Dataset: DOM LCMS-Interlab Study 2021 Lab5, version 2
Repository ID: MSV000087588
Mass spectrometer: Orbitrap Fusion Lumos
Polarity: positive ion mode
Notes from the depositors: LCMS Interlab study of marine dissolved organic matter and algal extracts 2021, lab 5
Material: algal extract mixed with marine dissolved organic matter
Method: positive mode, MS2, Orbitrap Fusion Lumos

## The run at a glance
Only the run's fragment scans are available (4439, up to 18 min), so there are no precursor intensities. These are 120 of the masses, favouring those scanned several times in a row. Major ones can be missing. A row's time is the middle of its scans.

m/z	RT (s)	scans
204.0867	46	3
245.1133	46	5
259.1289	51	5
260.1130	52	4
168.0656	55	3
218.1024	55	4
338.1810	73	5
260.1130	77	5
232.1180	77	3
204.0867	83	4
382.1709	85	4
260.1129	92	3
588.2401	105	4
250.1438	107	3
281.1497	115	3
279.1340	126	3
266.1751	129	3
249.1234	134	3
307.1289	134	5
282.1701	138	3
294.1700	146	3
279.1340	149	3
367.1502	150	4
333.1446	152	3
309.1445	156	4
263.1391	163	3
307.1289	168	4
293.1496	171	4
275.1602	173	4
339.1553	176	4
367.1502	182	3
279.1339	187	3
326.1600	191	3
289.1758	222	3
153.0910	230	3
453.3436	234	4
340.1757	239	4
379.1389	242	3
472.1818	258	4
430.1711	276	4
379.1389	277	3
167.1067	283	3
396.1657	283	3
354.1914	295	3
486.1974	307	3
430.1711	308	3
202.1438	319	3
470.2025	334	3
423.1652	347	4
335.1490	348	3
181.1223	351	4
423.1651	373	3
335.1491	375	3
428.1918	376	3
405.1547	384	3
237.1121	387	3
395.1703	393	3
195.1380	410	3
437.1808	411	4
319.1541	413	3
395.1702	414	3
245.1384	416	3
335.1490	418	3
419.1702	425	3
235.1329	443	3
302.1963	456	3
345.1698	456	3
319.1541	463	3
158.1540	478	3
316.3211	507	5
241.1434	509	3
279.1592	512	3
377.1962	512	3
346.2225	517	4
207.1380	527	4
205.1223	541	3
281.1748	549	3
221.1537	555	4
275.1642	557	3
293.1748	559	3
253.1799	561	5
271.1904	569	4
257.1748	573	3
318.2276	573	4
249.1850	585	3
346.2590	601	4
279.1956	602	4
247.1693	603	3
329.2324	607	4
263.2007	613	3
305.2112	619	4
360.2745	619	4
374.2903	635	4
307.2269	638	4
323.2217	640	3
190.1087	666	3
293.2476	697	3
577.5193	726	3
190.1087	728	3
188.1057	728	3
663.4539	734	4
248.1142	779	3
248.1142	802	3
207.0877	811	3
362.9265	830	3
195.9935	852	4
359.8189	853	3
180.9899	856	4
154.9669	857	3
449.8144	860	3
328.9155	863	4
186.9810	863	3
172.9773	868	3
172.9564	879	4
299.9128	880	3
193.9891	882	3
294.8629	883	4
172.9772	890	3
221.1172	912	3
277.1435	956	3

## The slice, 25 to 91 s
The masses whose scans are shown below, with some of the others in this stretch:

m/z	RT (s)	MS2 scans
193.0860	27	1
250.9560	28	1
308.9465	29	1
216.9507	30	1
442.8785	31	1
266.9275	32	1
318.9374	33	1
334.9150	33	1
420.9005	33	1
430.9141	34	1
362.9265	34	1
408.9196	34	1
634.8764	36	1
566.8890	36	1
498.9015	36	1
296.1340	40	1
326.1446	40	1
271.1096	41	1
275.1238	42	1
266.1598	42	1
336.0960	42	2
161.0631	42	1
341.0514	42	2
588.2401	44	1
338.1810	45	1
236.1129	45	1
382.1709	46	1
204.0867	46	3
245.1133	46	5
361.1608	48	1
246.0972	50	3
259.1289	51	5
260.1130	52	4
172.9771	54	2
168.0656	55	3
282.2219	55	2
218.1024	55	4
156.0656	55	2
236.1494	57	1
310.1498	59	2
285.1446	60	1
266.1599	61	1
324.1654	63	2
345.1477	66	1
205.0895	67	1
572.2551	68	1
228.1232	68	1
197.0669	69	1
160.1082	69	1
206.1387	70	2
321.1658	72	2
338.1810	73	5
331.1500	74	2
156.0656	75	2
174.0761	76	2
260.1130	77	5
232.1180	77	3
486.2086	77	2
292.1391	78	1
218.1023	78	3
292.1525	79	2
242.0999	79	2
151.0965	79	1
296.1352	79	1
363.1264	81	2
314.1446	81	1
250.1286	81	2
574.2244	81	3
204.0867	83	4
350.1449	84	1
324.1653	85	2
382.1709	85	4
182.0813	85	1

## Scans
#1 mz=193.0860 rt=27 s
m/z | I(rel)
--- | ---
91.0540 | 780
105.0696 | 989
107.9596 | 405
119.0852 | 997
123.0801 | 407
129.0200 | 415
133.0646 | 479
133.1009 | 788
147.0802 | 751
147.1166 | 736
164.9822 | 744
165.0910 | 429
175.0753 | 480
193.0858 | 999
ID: The ion is C11H13O3+. Confidence 0.99.
Peak formulas, by exact mass: 193.0858: precursor | 175.0753: C11H11O2+ | 165.0910: C10H13O2+ | 147.0802: C10H11O+ | 133.0646: C9H9O+ | 123.0801: C8H11O+ | 119.0852: C9H11+ | 105.0696: C8H9+ | 91.0540: C7H7+

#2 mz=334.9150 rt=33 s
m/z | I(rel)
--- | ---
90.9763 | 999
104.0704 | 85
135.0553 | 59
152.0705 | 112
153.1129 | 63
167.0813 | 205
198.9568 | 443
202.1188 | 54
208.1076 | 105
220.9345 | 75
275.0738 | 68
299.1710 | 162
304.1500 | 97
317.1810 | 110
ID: Reads as inorganic or metal-containing ion. This scan alone may not settle the call. Confidence 0.78.

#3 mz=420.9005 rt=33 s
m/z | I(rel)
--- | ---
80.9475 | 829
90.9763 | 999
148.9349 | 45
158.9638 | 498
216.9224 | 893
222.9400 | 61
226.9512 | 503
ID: Reads as inorganic or metal-containing ion. Confidence 0.80.

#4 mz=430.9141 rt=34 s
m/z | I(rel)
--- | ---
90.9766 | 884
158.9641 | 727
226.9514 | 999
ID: Reads as salt cluster ion. Confidence 0.80.

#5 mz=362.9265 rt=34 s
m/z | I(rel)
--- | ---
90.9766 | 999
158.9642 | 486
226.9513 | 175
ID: Reads as salt cluster ion. Confidence 0.80.

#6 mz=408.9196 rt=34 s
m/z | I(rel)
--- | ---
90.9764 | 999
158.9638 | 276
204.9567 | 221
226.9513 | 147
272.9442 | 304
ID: Reads as inorganic or metal-containing ion. Confidence 0.80.

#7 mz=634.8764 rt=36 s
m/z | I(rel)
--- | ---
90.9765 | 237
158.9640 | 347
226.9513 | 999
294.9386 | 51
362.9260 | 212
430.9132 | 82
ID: Reads as salt cluster ion. Confidence 0.80.

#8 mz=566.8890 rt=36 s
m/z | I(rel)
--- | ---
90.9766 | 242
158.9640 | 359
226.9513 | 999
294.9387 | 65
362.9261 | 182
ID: Reads as salt cluster ion. Confidence 0.80.

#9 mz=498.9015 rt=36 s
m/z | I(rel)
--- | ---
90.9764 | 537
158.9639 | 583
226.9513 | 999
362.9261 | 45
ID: Reads as salt cluster ion. Confidence 0.96.

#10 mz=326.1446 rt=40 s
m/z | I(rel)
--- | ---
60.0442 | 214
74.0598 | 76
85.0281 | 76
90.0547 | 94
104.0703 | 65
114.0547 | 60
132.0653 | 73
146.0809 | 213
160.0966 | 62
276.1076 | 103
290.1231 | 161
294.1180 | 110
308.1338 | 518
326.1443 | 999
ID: Ion C12H24NO9+, likely [M+H]+ of C12H23NO9; structure open. Confidence 0.94. Class: Organooxygen compounds.
Peak formulas, by exact mass: 326.1443: precursor | 308.1338: C12H22NO8+ | 294.1180: C11H20NO8+ | 290.1231: C12H20NO7+ | 276.1076: C11H18NO7+ | 160.0966: C7H14NO3+ | 146.0809: C6H12NO3+ | 132.0653: C5H10NO3+ | 114.0547: C5H8NO2+ | 104.0703: C4H10NO2+ | 90.0547: C3H8NO2+ | 85.0281: C4H5O2+ | 74.0598: C3H8NO+ | 60.0442: C2H6NO+

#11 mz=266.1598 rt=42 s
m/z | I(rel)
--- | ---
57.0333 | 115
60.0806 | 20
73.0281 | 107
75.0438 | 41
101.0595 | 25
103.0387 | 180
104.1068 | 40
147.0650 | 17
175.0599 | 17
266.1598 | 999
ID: Formula only (level 4): ion C11H24NO6+; adduct uncertain.
Peak formulas, by exact mass: 266.1598: precursor | 147.0650: C6H11O4+ | 103.0387: C4H7O3+ | 101.0595: C5H9O2+ | 75.0438: C3H7O2+ | 73.0281: C3H5O2+ | 57.0333: C3H5O+

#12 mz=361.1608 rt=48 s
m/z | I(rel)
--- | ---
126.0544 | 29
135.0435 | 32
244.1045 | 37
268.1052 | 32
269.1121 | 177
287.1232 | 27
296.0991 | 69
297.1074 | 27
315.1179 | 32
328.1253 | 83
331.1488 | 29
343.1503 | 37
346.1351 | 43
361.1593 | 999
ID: Ion C15H25N2O8+, likely [M+H]+ of C15H24N2O8; structure open. Confidence 0.81.
Peak formulas, by exact mass: 361.1593: precursor | 331.1488: C14H23N2O7+ | 328.1253: C14H20N2O7+• | 315.1179: C13H19N2O7+ | 297.1074: C13H17N2O6+ | 296.0991: C13H16N2O6+• | 287.1232: C12H19N2O6+ | 269.1121: C12H17N2O5+ | 268.1052: C12H16N2O5+• | 244.1045: C10H16N2O5+• | 135.0435: C8H7O2+ | 126.0544: C6H8NO2+

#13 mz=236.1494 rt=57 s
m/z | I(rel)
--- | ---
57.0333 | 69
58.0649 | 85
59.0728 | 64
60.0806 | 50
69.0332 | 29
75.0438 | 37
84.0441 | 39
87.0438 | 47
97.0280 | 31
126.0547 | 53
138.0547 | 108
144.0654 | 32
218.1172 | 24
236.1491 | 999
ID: The ion is C10H22NO5+. Confidence 0.96.
Peak formulas, by exact mass: 236.1491: precursor | 138.0547: C7H8NO2+ | 126.0547: C6H8NO2+ | 97.0280: C5H5O2+ | 87.0438: C4H7O2+ | 84.0441: C4H6NO+ | 75.0438: C3H7O2+ | 69.0332: C4H5O+ | 60.0806: C3H10N+ | 58.0649: C3H8N+ | 57.0333: C3H5O+

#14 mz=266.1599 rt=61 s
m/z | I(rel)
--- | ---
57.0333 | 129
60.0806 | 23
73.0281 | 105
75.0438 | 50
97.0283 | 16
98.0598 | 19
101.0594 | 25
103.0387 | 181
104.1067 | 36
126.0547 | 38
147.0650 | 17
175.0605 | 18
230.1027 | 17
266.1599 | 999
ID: Ion formula probably C11H24NO6+. Confidence 0.80.
Peak formulas, by exact mass: 266.1599: precursor | 147.0650: C6H11O4+ | 126.0547: C6H8NO2+ | 104.1067: C5H14NO+ | 103.0387: C4H7O3+ | 101.0594: C5H9O2+ | 98.0598: C5H8NO+ | 97.0283: C5H5O2+ | 75.0438: C3H7O2+ | 73.0281: C3H5O2+ | 60.0806: C3H10N+ | 57.0333: C3H5O+
Ranked candidates for C11H24NO6 [M]+: C[N+](C)(C)CCOC1OC(CO)C(O)C(O)C1O: 0.27 | C[N+](C)(C)CCOCC1OC(O)C(O)C(O)C1O: 0.04 | not listed: 0.69

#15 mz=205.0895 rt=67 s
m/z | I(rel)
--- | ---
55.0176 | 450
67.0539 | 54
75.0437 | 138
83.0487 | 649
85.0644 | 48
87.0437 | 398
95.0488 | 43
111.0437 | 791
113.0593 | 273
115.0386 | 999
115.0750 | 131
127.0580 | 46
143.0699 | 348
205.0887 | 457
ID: Ion formula probably C9H17O3S+. Confidence 0.60.
Peak formulas, by exact mass: 205.0887: precursor | 143.0699: C7H11O3+ | 127.0580: C7H11S+ | 115.0750: C6H11O2+ | 115.0386: C5H7O3+ | 113.0593: C6H9O2+ | 111.0437: C6H7O2+ | 95.0488: C6H7O+ | 87.0437: C4H7O2+ | 85.0644: C5H9O+ | 83.0487: C5H7O+ | 75.0437: C3H7O2+ | 67.0539: C5H7+ | 55.0176: C3H3O+

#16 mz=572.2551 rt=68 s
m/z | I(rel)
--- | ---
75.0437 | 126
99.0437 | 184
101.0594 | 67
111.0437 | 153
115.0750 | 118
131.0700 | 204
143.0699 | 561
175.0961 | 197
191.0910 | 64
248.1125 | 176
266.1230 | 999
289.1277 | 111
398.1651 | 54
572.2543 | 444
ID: Ion formula probably C23H42NO15+. Confidence 0.67.
Peak formulas, by exact mass: 572.2543: precursor | 398.1651: C15H28NO11+ | 289.1277: C13H21O7+ | 266.1230: C10H20NO7+ | 248.1125: C10H18NO6+ | 191.0910: C8H15O5+ | 175.0961: C8H15O4+ | 143.0699: C7H11O3+ | 131.0700: C6H11O3+ | 115.0750: C6H11O2+ | 111.0437: C6H7O2+ | 101.0594: C5H9O2+ | 99.0437: C5H7O2+ | 75.0437: C3H7O2+

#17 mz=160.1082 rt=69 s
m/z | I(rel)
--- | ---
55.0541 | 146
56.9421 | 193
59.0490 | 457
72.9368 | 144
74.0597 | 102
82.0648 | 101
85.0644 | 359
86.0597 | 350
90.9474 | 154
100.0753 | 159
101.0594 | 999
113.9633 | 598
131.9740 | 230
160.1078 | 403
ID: Ion C6H14N3O2+, likely [M+H]+ of C6H13N3O2; structure open. Confidence 0.95. Class: Carboxylic acids and derivatives.
Peak formulas, by exact mass: 160.1078: precursor | 101.0594: C5H9O2+ | 100.0753: C5H10NO+ | 86.0597: C4H8NO+ | 85.0644: C5H9O+ | 82.0648: C5H8N+ | 74.0597: C3H8NO+ | 59.0490: C3H7O+ | 55.0541: C4H7+
Ranked candidates for C6H13N3O2 [M+H]+: Guanidinobutyric acid methyl ester, COC(=O)CCCNC(=N)N: 0.34 | not listed: 0.66

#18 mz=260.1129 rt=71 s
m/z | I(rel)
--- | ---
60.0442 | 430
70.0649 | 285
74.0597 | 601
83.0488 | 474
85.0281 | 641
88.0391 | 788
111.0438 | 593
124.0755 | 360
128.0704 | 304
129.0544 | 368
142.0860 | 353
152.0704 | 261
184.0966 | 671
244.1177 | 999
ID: Ion formula probably C11H18NO6+. Confidence 0.84.
Peak formulas, by exact mass: 184.0966: C9H14NO3+ | 152.0704: C8H10NO2+ | 142.0860: C7H12NO2+ | 129.0544: C6H9O3+ | 128.0704: C6H10NO2+ | 124.0755: C7H10NO+ | 111.0438: C6H7O2+ | 88.0391: C3H6NO2+ | 85.0281: C4H5O2+ | 83.0488: C5H7O+ | 74.0597: C3H8NO+ | 70.0649: C4H8N+ | 60.0442: C2H6NO+

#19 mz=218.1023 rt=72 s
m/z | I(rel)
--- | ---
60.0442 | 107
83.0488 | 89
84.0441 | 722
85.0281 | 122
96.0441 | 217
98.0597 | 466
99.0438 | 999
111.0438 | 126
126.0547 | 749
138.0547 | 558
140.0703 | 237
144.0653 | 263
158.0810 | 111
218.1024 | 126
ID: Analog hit: N-Acetyl-D-Mannosamine | CC(=O)NC(C=O)C(O)C(O)C(O)CO | [M+H-H2O]+ | delta +14.0157 | +CH2. Ion formula C9H16NO5+. Treat the relationship as a lead only.
Peak formulas, by exact mass: 218.1024: precursor | 158.0810: C7H12NO3+ | 144.0653: C6H10NO3+ | 140.0703: C7H10NO2+ | 138.0547: C7H8NO2+ | 126.0547: C6H8NO2+ | 111.0438: C6H7O2+ | 99.0438: C5H7O2+ | 98.0597: C5H8NO+ | 96.0441: C5H6NO+ | 84.0441: C4H6NO+ | 83.0488: C5H7O+ | 60.0442: C2H6NO+

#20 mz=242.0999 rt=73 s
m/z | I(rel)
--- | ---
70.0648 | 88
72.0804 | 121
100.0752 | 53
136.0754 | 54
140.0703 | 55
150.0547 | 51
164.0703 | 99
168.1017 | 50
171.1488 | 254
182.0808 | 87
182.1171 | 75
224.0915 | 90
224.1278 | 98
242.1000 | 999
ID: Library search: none. No formula scored well. By mass alone: 100.0752 C5H10NO+, 72.0804 C4H10N+, 70.0648 C4H8N+. Often a marker: 70.0648 (proline immonium); isomers are possible.

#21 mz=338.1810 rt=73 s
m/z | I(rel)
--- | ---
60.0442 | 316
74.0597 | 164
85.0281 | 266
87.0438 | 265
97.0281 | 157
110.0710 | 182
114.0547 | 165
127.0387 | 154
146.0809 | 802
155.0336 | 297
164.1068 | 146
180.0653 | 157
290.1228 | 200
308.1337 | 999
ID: Ion formula probably C14H28NO8+. Confidence 0.76.
Peak formulas, by exact mass: 308.1337: C12H22NO8+ | 290.1228: C12H20NO7+ | 180.0653: C9H10NO3+ | 164.1068: C10H14NO+ | 155.0336: C7H7O4+ | 146.0809: C6H12NO3+ | 127.0387: C6H7O3+ | 114.0547: C5H8NO2+ | 97.0281: C5H5O2+ | 87.0438: C4H7O2+ | 85.0281: C4H5O2+ | 74.0597: C3H8NO+ | 60.0442: C2H6NO+

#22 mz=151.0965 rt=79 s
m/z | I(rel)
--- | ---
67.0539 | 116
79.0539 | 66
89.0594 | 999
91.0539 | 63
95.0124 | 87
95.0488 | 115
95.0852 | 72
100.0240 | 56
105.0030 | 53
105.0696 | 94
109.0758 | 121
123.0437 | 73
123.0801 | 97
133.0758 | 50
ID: [M+H]+ of C6H14O4, probably Triethylene glycol, OCCOCCOCCO. Confidence 0.77. Class: Organooxygen compounds.
Peak formulas, by exact mass: 89.0594: C4H9O2+ (piece *CCOCCO) | 79.0539: C6H7+ | 67.0539: C5H7+
Ranked candidates for C6H14O4 [M+H]+: Triethylene glycol, OCCOCCOCCO: 0.77 | not listed: 0.23

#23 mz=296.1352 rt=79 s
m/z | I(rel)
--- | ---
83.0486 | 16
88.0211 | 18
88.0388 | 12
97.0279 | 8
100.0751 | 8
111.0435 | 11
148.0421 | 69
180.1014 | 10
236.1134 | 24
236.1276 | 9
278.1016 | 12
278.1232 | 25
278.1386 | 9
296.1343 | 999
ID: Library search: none. No formula scored well. Mass differences fit H2O to 278.1232, C2H4O2 to 236.1134. By mass alone: 111.0435 C6H7O2+, 100.0751 C5H10NO+, 97.0279 C5H5O2+, 88.0388 C3H6NO2+, 83.0486 C5H7O+.

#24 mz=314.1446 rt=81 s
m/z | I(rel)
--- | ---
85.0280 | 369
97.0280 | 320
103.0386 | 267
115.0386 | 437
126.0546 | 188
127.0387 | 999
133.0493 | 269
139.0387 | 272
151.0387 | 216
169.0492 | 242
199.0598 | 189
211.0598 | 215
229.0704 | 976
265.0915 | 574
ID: Tentatively COC(=O)C1(OC)CC(O)C(O)C(C(O)C(O)CO)O1 or a related isomer (C11H20O9, [M+NH4]+). Confidence 0.50. Class: Organooxygen compounds.
Peak formulas, by exact mass: 265.0915: C10H17O8+ | 229.0704: C10H13O6+ | 211.0598: C10H11O5+ | 199.0598: C9H11O5+ | 169.0492: C8H9O4+ | 151.0387: C8H7O3+ | 139.0387: C7H7O3+ | 133.0493: C5H9O4+ | 127.0387: C6H7O3+ | 115.0386: C5H7O3+ | 103.0386: C4H7O3+ | 97.0280: C5H5O2+ | 85.0280: C4H5O2+
Ranked candidates for C11H20O9 [M+NH4]+: COC(=O)C1(OC)CC(O)C(O)C(C(O)C(O)CO)O1: 0.20 | not listed: 0.80

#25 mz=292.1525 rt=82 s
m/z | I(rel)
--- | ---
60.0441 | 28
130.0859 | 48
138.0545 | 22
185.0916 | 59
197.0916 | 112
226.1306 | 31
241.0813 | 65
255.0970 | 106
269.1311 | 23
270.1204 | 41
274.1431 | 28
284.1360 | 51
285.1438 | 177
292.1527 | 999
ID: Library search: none. No formula scored well. By mass alone: 138.0545 C7H8NO2+, 130.0859 C6H12NO2+, 60.0441 C2H6NO+.

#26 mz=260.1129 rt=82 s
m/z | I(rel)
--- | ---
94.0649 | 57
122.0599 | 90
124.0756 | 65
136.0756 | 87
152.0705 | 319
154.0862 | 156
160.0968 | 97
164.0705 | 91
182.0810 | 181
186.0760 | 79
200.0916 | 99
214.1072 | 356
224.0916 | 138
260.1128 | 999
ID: Ion C11H18NO6+, likely [M+H]+ of C11H17NO6; structure open. Confidence 0.97. Class: Carboxylic acids and derivatives.
Peak formulas, by exact mass: 260.1128: precursor | 224.0916: C11H14NO4+ | 214.1072: C10H16NO4+ | 200.0916: C9H14NO4+ | 186.0760: C8H12NO4+ | 182.0810: C9H12NO3+ | 164.0705: C9H10NO2+ | 160.0968: C7H14NO3+ | 154.0862: C8H12NO2+ | 152.0705: C8H10NO2+ | 136.0756: C8H10NO+ | 124.0756: C7H10NO+ | 122.0599: C7H8NO+ | 94.0649: C6H8N+

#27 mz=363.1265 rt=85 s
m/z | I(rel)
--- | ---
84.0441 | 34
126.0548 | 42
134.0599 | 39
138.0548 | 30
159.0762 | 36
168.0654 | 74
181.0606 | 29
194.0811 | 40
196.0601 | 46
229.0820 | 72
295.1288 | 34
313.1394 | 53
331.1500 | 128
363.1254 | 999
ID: Probably not a sample metabolite as such: calcium adduct ion, CaC13H27N2O5S+. Confidence 0.54.

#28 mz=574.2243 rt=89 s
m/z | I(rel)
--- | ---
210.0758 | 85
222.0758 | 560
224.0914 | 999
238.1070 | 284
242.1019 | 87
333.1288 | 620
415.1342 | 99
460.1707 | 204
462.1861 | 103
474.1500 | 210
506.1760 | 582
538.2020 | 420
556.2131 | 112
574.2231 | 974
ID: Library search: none. Tentative formulas, best first: C24H36N3O13+, score 0.41. Mass differences fit H2O to 556.2131, 2 H2O to 538.2020.

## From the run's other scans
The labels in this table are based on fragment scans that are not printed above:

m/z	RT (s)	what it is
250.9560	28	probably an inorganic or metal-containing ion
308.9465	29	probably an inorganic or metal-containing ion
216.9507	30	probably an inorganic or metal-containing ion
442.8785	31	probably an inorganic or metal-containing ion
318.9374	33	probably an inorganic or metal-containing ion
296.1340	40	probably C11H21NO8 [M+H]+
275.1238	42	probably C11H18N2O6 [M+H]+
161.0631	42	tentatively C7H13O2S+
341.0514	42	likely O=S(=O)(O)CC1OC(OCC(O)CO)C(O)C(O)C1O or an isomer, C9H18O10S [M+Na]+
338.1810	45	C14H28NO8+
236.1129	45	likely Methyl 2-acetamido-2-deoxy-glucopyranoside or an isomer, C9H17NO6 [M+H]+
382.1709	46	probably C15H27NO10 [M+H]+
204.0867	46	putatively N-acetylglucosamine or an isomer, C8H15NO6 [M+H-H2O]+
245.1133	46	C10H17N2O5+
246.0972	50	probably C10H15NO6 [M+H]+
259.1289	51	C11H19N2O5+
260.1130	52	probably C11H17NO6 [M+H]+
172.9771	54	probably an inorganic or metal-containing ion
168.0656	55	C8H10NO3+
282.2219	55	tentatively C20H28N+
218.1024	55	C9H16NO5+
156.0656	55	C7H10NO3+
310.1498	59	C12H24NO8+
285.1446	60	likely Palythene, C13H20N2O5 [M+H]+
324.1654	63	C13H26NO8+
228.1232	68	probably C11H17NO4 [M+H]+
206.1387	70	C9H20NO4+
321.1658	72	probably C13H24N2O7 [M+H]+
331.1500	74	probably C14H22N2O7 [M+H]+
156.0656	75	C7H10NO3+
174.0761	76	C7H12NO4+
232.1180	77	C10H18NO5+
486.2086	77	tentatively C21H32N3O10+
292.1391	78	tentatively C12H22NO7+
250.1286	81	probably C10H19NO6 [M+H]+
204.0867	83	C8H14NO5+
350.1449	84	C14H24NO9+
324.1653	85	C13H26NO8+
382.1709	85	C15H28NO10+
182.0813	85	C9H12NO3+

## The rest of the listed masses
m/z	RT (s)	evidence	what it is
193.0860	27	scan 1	C11H13O3+
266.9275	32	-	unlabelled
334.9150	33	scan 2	probably an inorganic or metal-containing ion
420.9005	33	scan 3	probably an inorganic or metal-containing ion
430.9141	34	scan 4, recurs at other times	probably a salt cluster ion (perhaps background, or a peak's tail)
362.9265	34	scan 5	probably a salt cluster ion
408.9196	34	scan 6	probably an inorganic or metal-containing ion
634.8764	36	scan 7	probably a salt cluster ion
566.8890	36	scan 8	probably a salt cluster ion
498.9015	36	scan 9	probably a salt cluster ion
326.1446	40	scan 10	probably C12H23NO9 [M+H]+
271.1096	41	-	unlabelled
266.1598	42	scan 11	C11H24NO6+
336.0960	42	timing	probably [M+NH4]+ of the molecule that gives 341.0514 (likely O=S(=O)(O)CC1OC(OCC(O)CO)C(O)C(O)C1O or an isomer)
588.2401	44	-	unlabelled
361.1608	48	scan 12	probably C15H24N2O8 [M+H]+
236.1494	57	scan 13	C10H22NO5+
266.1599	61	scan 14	tentatively C11H24NO6+
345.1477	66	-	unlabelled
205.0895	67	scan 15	tentatively C9H17O3S+
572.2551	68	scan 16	tentatively C23H42NO15+
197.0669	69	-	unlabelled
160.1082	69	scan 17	probably C6H13N3O2 [M+H]+
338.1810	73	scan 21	tentatively C14H28NO8+
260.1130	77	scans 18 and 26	probably C11H17NO6 [M+H]+
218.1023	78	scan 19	C9H16NO5+
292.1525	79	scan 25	unlabelled
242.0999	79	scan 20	unlabelled
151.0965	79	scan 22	likely Triethylene glycol, C6H14O4 [M+H]+, usually a lab contaminant
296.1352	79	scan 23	unlabelled
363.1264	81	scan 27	probably a calcium adduct ion
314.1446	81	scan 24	tentatively COC(=O)C1(OC)CC(O)C(O)C(C(O)C(O)CO)O1 or an isomer, C11H20O9 [M+NH4]+
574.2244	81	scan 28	unlabelled

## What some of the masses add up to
- At 42 s, 2 masses probably come from one molecule, likely O=S(=O)(O)CC1OC(OCC(O)CO)C(O)C(O)C1O or an isomer (C9H18O10S): 341.0514 [M+Na]+ and 336.0960 [M+NH4]+.